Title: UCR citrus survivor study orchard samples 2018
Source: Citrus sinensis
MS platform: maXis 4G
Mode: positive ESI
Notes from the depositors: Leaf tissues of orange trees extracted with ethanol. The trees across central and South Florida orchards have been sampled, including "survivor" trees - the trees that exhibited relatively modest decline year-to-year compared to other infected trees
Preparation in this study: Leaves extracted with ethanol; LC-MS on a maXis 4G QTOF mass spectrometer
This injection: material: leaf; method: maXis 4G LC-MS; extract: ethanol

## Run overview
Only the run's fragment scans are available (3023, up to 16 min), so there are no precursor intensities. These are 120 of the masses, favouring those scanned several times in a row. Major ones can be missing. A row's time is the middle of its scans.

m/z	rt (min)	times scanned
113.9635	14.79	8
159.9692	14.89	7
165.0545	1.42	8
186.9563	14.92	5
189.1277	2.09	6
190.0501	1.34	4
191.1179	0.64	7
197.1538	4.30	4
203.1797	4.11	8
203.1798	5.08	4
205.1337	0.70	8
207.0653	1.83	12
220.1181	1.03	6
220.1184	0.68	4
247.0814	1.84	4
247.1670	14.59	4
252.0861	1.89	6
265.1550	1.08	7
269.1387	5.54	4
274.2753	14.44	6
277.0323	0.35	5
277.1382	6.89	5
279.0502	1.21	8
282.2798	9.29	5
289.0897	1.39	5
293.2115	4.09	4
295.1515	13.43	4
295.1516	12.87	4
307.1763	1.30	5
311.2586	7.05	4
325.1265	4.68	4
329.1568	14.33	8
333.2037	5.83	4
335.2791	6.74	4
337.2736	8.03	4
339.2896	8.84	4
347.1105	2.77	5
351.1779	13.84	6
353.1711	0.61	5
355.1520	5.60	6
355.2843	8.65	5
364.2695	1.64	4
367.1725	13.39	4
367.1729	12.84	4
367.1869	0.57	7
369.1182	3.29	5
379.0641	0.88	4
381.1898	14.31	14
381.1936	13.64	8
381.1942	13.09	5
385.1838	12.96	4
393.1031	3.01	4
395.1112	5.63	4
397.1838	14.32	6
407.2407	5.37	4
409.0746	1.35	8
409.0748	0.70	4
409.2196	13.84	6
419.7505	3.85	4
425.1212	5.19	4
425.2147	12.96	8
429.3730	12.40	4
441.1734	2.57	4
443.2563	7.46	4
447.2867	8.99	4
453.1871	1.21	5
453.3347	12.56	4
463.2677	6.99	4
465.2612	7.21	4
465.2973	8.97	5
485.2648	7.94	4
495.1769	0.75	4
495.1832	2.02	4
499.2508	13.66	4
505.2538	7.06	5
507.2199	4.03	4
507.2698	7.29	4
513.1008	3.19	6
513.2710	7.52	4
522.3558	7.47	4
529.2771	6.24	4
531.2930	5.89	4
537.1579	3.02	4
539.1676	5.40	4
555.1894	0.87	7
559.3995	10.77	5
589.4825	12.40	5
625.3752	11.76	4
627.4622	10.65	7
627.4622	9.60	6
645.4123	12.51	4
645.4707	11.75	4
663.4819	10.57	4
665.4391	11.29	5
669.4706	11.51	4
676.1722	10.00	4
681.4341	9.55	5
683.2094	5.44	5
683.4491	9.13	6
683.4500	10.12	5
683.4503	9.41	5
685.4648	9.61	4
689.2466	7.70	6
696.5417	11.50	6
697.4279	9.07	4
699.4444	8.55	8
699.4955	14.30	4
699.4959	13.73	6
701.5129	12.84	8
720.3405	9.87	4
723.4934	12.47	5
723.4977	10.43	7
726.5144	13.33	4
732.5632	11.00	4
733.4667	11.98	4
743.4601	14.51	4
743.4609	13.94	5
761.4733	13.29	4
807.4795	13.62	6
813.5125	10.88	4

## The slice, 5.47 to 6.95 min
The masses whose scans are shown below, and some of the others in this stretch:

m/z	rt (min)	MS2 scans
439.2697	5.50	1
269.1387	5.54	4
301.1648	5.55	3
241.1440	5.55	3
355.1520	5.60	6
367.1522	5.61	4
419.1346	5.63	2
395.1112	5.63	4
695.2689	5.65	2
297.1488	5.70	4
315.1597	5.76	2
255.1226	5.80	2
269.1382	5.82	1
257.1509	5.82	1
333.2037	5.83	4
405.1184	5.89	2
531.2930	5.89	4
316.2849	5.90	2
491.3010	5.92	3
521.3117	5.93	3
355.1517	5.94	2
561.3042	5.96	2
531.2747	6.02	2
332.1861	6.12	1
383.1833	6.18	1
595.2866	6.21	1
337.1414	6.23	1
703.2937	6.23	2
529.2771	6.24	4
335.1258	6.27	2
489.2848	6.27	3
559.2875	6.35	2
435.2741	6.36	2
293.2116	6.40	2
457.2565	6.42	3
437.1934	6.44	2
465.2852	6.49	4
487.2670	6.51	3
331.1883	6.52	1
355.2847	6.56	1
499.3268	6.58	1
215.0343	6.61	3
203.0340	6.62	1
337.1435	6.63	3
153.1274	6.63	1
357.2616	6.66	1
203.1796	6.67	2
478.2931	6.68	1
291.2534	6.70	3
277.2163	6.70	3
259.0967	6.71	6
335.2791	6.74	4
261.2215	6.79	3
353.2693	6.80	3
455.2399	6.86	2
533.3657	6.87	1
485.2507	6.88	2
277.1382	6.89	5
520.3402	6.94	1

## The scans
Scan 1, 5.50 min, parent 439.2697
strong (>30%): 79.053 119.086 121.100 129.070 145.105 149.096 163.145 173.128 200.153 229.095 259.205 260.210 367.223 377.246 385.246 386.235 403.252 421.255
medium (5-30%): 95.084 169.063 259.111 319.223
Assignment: Losses from the precursor: C6H12O6 to 259.205. Low-mass fragments fit 173.128 C8H17N2O2+, 149.096 C10H13O+, 129.070 C10H9+, 119.086 C9H11+. No formula scored well. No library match.

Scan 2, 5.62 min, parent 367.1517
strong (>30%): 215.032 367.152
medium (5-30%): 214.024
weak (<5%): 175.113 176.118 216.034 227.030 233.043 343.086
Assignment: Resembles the [M+Na]+ spectrum of 7-[(2E,5E)-7-hydroxy-3,7-dimethylocta-2,5-dienoxy]chromen-2-one (CC(=CCOc1ccc2ccc(=O)oc2c1)CC=CC(C)(C)O, m/z 337.1410); the precursor differs by +CH2O. That gives C20H24O5 ([M+Na]+).
Assigned peaks:
  175.113 = C12H15O+
  214.024 = C10H7NaO4+•
  215.032 = C10H8NaO4+
  233.043 = C12H9O5+
  367.152 = C20H24NaO5+ (precursor)

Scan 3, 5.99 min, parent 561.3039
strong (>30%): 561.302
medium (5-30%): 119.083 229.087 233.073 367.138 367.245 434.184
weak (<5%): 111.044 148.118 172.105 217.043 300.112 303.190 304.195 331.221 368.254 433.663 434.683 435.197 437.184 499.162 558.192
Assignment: Low-mass fragments fit 111.044 C6H7O2+. No formula scored well. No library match.

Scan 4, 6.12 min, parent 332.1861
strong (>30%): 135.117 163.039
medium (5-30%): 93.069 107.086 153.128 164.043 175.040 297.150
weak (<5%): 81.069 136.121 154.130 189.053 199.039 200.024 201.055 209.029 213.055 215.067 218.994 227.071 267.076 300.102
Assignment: Likely formula C19H22O4 ([M+NH4]+, ion C19H26NO4+). (p = 0.98).
Assigned peaks:
  93.069 = C7H9+
  107.086 = C8H11+
  135.117 = C10H15+
  153.128 = C10H17O+
  163.039 = C9H7O3+
  175.040 = C10H7O3+
  297.150 = C19H21O3+ (loss of H2O + NH3)
Possible structures for C19H22O4 [M+NH4]+ (probability):
  CC(=CCOc1ccc2ccc(=O)oc2c1)CCC1OC1(C)C (0.10)
  C=C(C)C(O)CCC(C)=CCOc1ccc2ccc(=O)oc2c1 (0.03)
  not listed (0.87)

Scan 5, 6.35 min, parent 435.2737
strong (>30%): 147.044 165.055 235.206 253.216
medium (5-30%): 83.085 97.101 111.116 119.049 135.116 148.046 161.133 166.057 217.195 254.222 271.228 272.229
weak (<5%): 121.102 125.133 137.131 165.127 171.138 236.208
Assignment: Likely formula C25H38O6 ([M+H]+, ion C25H39O6+). (p = 0.96).
Assigned peaks:
  83.085 = C6H11+
  97.101 = C7H13+
  119.049 = C8H7O+
  121.102 = C9H13+
  125.133 = C9H17+
  135.116 = C10H15+
  147.044 = C9H7O2+
  165.055 = C9H9O3+
  165.127 = C11H17O+
  217.195 = C16H25+
  235.206 = C16H27O+
  253.216 = C16H29O2+

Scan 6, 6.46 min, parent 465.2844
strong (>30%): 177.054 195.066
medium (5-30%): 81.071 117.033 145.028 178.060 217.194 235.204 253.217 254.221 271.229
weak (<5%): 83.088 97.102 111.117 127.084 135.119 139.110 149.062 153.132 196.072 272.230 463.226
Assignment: Likely formula C26H40O7 ([M+H]+, ion C26H41O7+). (p = 0.92).
Assigned peaks:
  81.071 = C6H9+
  111.117 = C8H15+
  117.033 = C8H5O+
  145.028 = C9H5O2+
  177.054 = C10H9O3+
  195.066 = C10H11O4+
  253.217 = C16H29O2+
Possible structures for C26H40O7 [M+H]+ (probability):
  COc1cc(C=CC(=O)OC(CCCCCCO)CCCCCCCCC(=O)O)ccc1O (in silico) (0.09)
  COc1cc(C=CC(=O)OCCCCCCC(O)CCCCCCCCC(=O)O)ccc1O (in silico) (0.03)
  not listed (0.88)

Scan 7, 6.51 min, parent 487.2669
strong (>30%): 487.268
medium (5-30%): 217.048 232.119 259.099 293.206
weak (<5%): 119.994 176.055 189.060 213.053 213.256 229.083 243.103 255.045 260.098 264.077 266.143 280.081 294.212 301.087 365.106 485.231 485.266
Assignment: Appears at about the same time as scan 6, and together they fit one molecule, C26H40O7, as [M+H]+ there and [M+Na]+ here. The ion is then C26H40NaO7+.

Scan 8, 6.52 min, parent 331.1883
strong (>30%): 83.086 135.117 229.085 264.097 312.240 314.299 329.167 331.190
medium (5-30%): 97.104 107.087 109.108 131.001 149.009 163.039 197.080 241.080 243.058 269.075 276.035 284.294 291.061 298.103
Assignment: Low-mass fragments fit 135.117 C10H15+, 83.086 C6H11+. No formula scored well. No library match.

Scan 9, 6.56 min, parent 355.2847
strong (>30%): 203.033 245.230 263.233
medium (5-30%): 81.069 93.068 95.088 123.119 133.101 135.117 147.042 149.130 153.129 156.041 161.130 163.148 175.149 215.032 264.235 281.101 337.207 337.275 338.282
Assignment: Ion formula C21H39O4+; adduct and structure open. Some main peaks are unassigned, so the spectrum may be mixed.

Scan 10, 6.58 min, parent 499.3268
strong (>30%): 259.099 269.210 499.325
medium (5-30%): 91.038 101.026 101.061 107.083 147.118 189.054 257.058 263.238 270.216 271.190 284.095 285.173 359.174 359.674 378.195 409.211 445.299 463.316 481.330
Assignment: Best ion formula, uncertain: C27H47O8+. A better scan would help confirm this.

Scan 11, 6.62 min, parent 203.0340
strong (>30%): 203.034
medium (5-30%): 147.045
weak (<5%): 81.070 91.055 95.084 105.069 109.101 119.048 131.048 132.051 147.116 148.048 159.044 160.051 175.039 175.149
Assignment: Ion formula C11H7O4+; adduct and structure open. (p = 1.00). Likely class: Coumarins and derivatives.
Assigned peaks:
  131.048 = C9H7O+ (loss of C2O3)
  147.045 = C9H7O2+ (loss of C2O2)
  159.044 = C10H7O2+ (loss of CO2)
  175.039 = C10H7O3+ (loss of CO)
  203.034 = C11H7O4+ (precursor)

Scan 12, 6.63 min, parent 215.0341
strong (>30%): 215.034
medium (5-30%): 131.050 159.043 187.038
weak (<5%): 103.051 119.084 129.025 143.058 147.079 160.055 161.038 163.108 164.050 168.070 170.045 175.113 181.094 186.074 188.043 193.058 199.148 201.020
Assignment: Best ion formula, uncertain: C12H7O4+. A better scan would help confirm this. (p = 0.89).
Assigned peaks:
  131.050 = C9H7O+ (loss of C3O3)
  159.043 = C10H7O2+ (loss of C2O2)
  187.038 = C11H7O3+ (loss of CO)
  215.034 = C12H7O4+ (precursor)
Possible structures for C12H6O4 [M+H]+ (probability):
  dibenzo[1,4]dioxine-2,3-dione, O=c1cc2oc3ccccc3oc-2cc1=O (0.17)
  benzo[h][1,4]benzodioxine-2,3-dione, O=c1oc2ccc3ccccc3c2oc1=O (0.09)
  4,7-dihydroxyacenaphthylene-1,2-dione, O=C1C(=O)c2cc(O)cc3cc(O)cc1c23 (0.03)
  not listed (0.71)

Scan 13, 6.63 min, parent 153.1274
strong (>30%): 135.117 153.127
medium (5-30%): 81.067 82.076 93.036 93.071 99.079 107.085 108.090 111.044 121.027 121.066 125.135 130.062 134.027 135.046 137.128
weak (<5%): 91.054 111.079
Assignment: Ion formula C10H17O+; adduct and structure open.

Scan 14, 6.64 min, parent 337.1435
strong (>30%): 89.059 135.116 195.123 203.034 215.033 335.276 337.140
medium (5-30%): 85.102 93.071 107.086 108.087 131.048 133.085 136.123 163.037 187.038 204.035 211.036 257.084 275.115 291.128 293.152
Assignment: Low-mass fragments fit 135.116 C10H15+, 107.086 C8H11+, 85.102 C6H13+. No formula scored well. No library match.

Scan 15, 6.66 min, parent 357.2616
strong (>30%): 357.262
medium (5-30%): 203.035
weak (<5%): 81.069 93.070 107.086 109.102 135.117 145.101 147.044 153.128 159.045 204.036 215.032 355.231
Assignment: Best ion formula, uncertain: C18H38NaO5+. This ion alone may not settle the call.

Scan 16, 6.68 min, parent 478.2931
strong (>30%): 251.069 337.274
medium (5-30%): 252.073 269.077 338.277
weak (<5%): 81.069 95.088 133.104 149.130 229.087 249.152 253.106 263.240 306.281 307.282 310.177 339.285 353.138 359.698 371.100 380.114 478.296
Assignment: lysophosphatidylethanolamine; LPE 18:2; C23H44NO7P; [M+H]+.
Assigned peaks:
  251.069 = C9H16O6P+
  337.274 = C21H37O3+
  478.296 = C23H45NO7P+ (precursor)

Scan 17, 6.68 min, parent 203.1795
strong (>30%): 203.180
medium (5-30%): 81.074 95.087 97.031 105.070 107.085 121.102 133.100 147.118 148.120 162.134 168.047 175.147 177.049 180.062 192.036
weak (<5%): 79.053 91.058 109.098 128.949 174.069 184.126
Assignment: Ion formula C15H23+; adduct and structure open.

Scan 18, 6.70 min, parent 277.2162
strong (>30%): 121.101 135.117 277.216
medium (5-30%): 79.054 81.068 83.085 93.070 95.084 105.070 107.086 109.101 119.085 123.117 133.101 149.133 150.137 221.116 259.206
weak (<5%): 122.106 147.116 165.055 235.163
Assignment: Ion formula C18H29O2+; adduct and structure open. (p = 1.00).
Assigned peaks:
  79.054 = C6H7+
  83.085 = C6H11+
  93.070 = C7H9+
  105.070 = C8H9+
  107.086 = C8H11+
  109.101 = C8H13+
  119.085 = C9H11+
  121.101 = C9H13+
  123.117 = C9H15+
  133.101 = C10H13+
  135.117 = C10H15+
  147.116 = C11H15+
  149.133 = C11H17+
  259.206 = C18H27O+ (loss of H2O)
  277.216 = C18H29O2+ (precursor)

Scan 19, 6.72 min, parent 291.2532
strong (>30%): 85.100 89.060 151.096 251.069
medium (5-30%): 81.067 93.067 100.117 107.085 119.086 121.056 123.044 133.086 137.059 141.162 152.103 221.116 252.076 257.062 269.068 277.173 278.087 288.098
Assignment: Likely formula C16H34O4 ([M+H]+, ion C16H35O4+). (p = 0.92). Likely class: Organooxygen compounds.
Assigned peaks:
  107.085 = C8H11+
  119.086 = C9H11+
  151.096 = C6H15O4+
Possible structures for C16H34O4 [M+H]+ (probability):
  2-[2-(2-decoxyethoxy)ethoxy]ethanol, CCCCCCCCCCOCCOCCOCCO (0.15)
  not listed (0.85)

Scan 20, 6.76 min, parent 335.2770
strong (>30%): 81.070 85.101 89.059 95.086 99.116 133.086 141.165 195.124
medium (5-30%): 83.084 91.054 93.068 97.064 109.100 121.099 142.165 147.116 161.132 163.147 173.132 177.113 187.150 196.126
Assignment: Low-mass fragments fit 161.132 C12H17+, 147.116 C11H15+, 133.086 C6H13O3+, 99.116 C7H15+, 95.086 C7H11+, 91.054 C7H7+, 85.101 C6H13+, 81.070 C6H9+. Often a marker: 133.086 (polyethylene glycol unit), 91.054 (benzyl or tropylium); isomers are possible. No formula scored well. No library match.

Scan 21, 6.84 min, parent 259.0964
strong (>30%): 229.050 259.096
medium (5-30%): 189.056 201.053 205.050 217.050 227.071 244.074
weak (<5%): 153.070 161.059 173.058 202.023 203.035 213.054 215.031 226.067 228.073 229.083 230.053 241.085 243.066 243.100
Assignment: Likely formula C15H14O4 ([M+H]+, ion C15H15O4+). (p = 0.90). Likely class: Coumarins and derivatives.
Assigned peaks:
  153.070 = C12H9+
  161.059 = C10H9O2+ (loss of C5H6O2)
  203.035 = C11H7O4+ (loss of C4H8)
  205.050 = C11H9O4+ (loss of C4H6)
  213.054 = C13H9O3+ (loss of C2H6O)
  217.050 = C12H9O4+ (loss of C3H6)
  229.050 = C13H9O4+ (loss of C2H6)
  244.074 = C14H12O4+•
  259.096 = C15H15O4+ (precursor)
Possible structures for C15H14O4 [M+H]+ (probability):
  Xanthoxyletin, COc1c2c(cc3oc(=O)ccc13)OC(C)(C)C=C2 (0.24)
  5-Methoxyseselin, COc1cc2c(c3oc(=O)ccc13)C=CC(C)(C)O2 (0.07)
  not listed (0.69)

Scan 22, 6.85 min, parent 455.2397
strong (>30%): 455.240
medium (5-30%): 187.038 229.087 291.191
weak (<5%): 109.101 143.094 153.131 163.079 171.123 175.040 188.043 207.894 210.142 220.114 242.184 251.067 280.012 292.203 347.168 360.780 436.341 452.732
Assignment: Ion formula C25H36NaO6+; adduct and structure open. A better scan would help confirm this.

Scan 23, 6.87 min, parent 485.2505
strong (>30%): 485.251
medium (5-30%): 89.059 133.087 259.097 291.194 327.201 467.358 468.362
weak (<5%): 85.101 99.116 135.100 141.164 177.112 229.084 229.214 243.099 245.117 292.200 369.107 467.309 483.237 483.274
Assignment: Best ion formula, uncertain: C26H38NaO7+.

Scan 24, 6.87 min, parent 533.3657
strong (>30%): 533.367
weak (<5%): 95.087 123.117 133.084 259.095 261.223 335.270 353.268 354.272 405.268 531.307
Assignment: Best ion formula, uncertain: C26H54NaO9+. This ion alone may not settle the call.

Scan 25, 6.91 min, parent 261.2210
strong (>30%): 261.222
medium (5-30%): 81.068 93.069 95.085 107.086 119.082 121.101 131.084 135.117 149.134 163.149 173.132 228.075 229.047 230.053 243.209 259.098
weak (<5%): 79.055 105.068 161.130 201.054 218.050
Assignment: Ion formula C18H29O+; adduct and structure open. A better scan would help confirm this.

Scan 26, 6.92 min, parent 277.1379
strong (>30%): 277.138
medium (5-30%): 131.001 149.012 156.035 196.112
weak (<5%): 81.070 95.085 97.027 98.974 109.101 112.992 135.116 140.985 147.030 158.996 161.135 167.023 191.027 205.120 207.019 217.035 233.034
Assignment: Low-mass fragments fit 109.101 C8H13+, 95.085 C7H11+, 81.070 C6H9+. No formula scored well. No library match.

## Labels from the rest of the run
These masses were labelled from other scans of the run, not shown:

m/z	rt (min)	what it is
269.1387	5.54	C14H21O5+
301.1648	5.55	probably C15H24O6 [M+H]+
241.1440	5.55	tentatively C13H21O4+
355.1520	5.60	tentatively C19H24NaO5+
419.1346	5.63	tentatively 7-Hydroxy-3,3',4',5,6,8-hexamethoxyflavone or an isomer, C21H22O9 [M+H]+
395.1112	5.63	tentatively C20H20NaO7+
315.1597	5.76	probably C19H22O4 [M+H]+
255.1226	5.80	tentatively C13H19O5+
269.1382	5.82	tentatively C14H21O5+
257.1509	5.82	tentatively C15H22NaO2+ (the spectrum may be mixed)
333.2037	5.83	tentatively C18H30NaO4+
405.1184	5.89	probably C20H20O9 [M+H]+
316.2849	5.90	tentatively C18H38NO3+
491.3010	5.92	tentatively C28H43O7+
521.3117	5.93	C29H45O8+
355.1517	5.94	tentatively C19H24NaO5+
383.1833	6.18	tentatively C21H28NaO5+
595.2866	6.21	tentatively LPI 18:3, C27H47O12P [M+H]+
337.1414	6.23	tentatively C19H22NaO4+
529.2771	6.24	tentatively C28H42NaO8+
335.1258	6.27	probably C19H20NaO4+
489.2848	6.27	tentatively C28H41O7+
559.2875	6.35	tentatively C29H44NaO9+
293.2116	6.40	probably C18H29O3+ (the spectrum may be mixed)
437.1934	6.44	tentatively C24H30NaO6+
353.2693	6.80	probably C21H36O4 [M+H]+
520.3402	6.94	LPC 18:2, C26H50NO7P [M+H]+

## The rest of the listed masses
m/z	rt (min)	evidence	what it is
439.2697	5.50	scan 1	unknown
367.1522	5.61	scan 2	probably C20H24O5 [M+Na]+
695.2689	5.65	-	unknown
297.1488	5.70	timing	probably [M+H-H2O]+ of the molecule that gives 315.1597 (C19H22O4)
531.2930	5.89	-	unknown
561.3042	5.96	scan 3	unknown
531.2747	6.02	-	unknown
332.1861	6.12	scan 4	probably C19H22O4 [M+NH4]+
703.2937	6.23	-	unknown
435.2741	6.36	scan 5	probably C25H38O6 [M+H]+
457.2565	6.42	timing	probably [M+Na]+ of the molecule that gives 435.2741 (C25H38O6)
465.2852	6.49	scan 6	probably C26H40O7 [M+H]+
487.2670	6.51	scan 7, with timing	probably [M+Na]+ of the molecule that gives 465.2852 (C26H40O7)
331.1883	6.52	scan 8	unknown
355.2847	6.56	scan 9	probably C21H39O4+ (the spectrum may be mixed)
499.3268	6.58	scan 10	tentatively C27H47O8+
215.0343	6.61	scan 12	tentatively C12H7O4+
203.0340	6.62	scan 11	C11H7O4+
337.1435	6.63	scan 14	unknown
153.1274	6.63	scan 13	probably C10H17O+
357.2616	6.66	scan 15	tentatively C18H38NaO5+
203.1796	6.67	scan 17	probably C15H23+
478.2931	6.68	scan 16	LPE 18:2, C23H44NO7P [M+H]+
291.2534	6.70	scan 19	probably C16H34O4 [M+H]+
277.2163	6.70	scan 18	C18H29O2+
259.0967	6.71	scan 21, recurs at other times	probably C15H14O4 [M+H]+ (perhaps background, or a peak's tail)
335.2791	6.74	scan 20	unknown
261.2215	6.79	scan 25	probably C18H29O+
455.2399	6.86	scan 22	probably C25H36NaO6+
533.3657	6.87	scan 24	tentatively C26H54NaO9+
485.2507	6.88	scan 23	tentatively C26H38NaO7+
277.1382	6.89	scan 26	unknown

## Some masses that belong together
- At 5.76 min, 2 masses probably come from one molecule, C19H22O4: 315.1597 [M+H]+ and 297.1488 [M+H-H2O]+.
- At 6.36 min, 2 masses probably come from one molecule, C25H38O6: 435.2741 [M+H]+ and 457.2565 [M+Na]+.
- At 6.49 min, 2 masses probably come from one molecule, C26H40O7: 465.2852 [M+H]+ and 487.2670 [M+Na]+.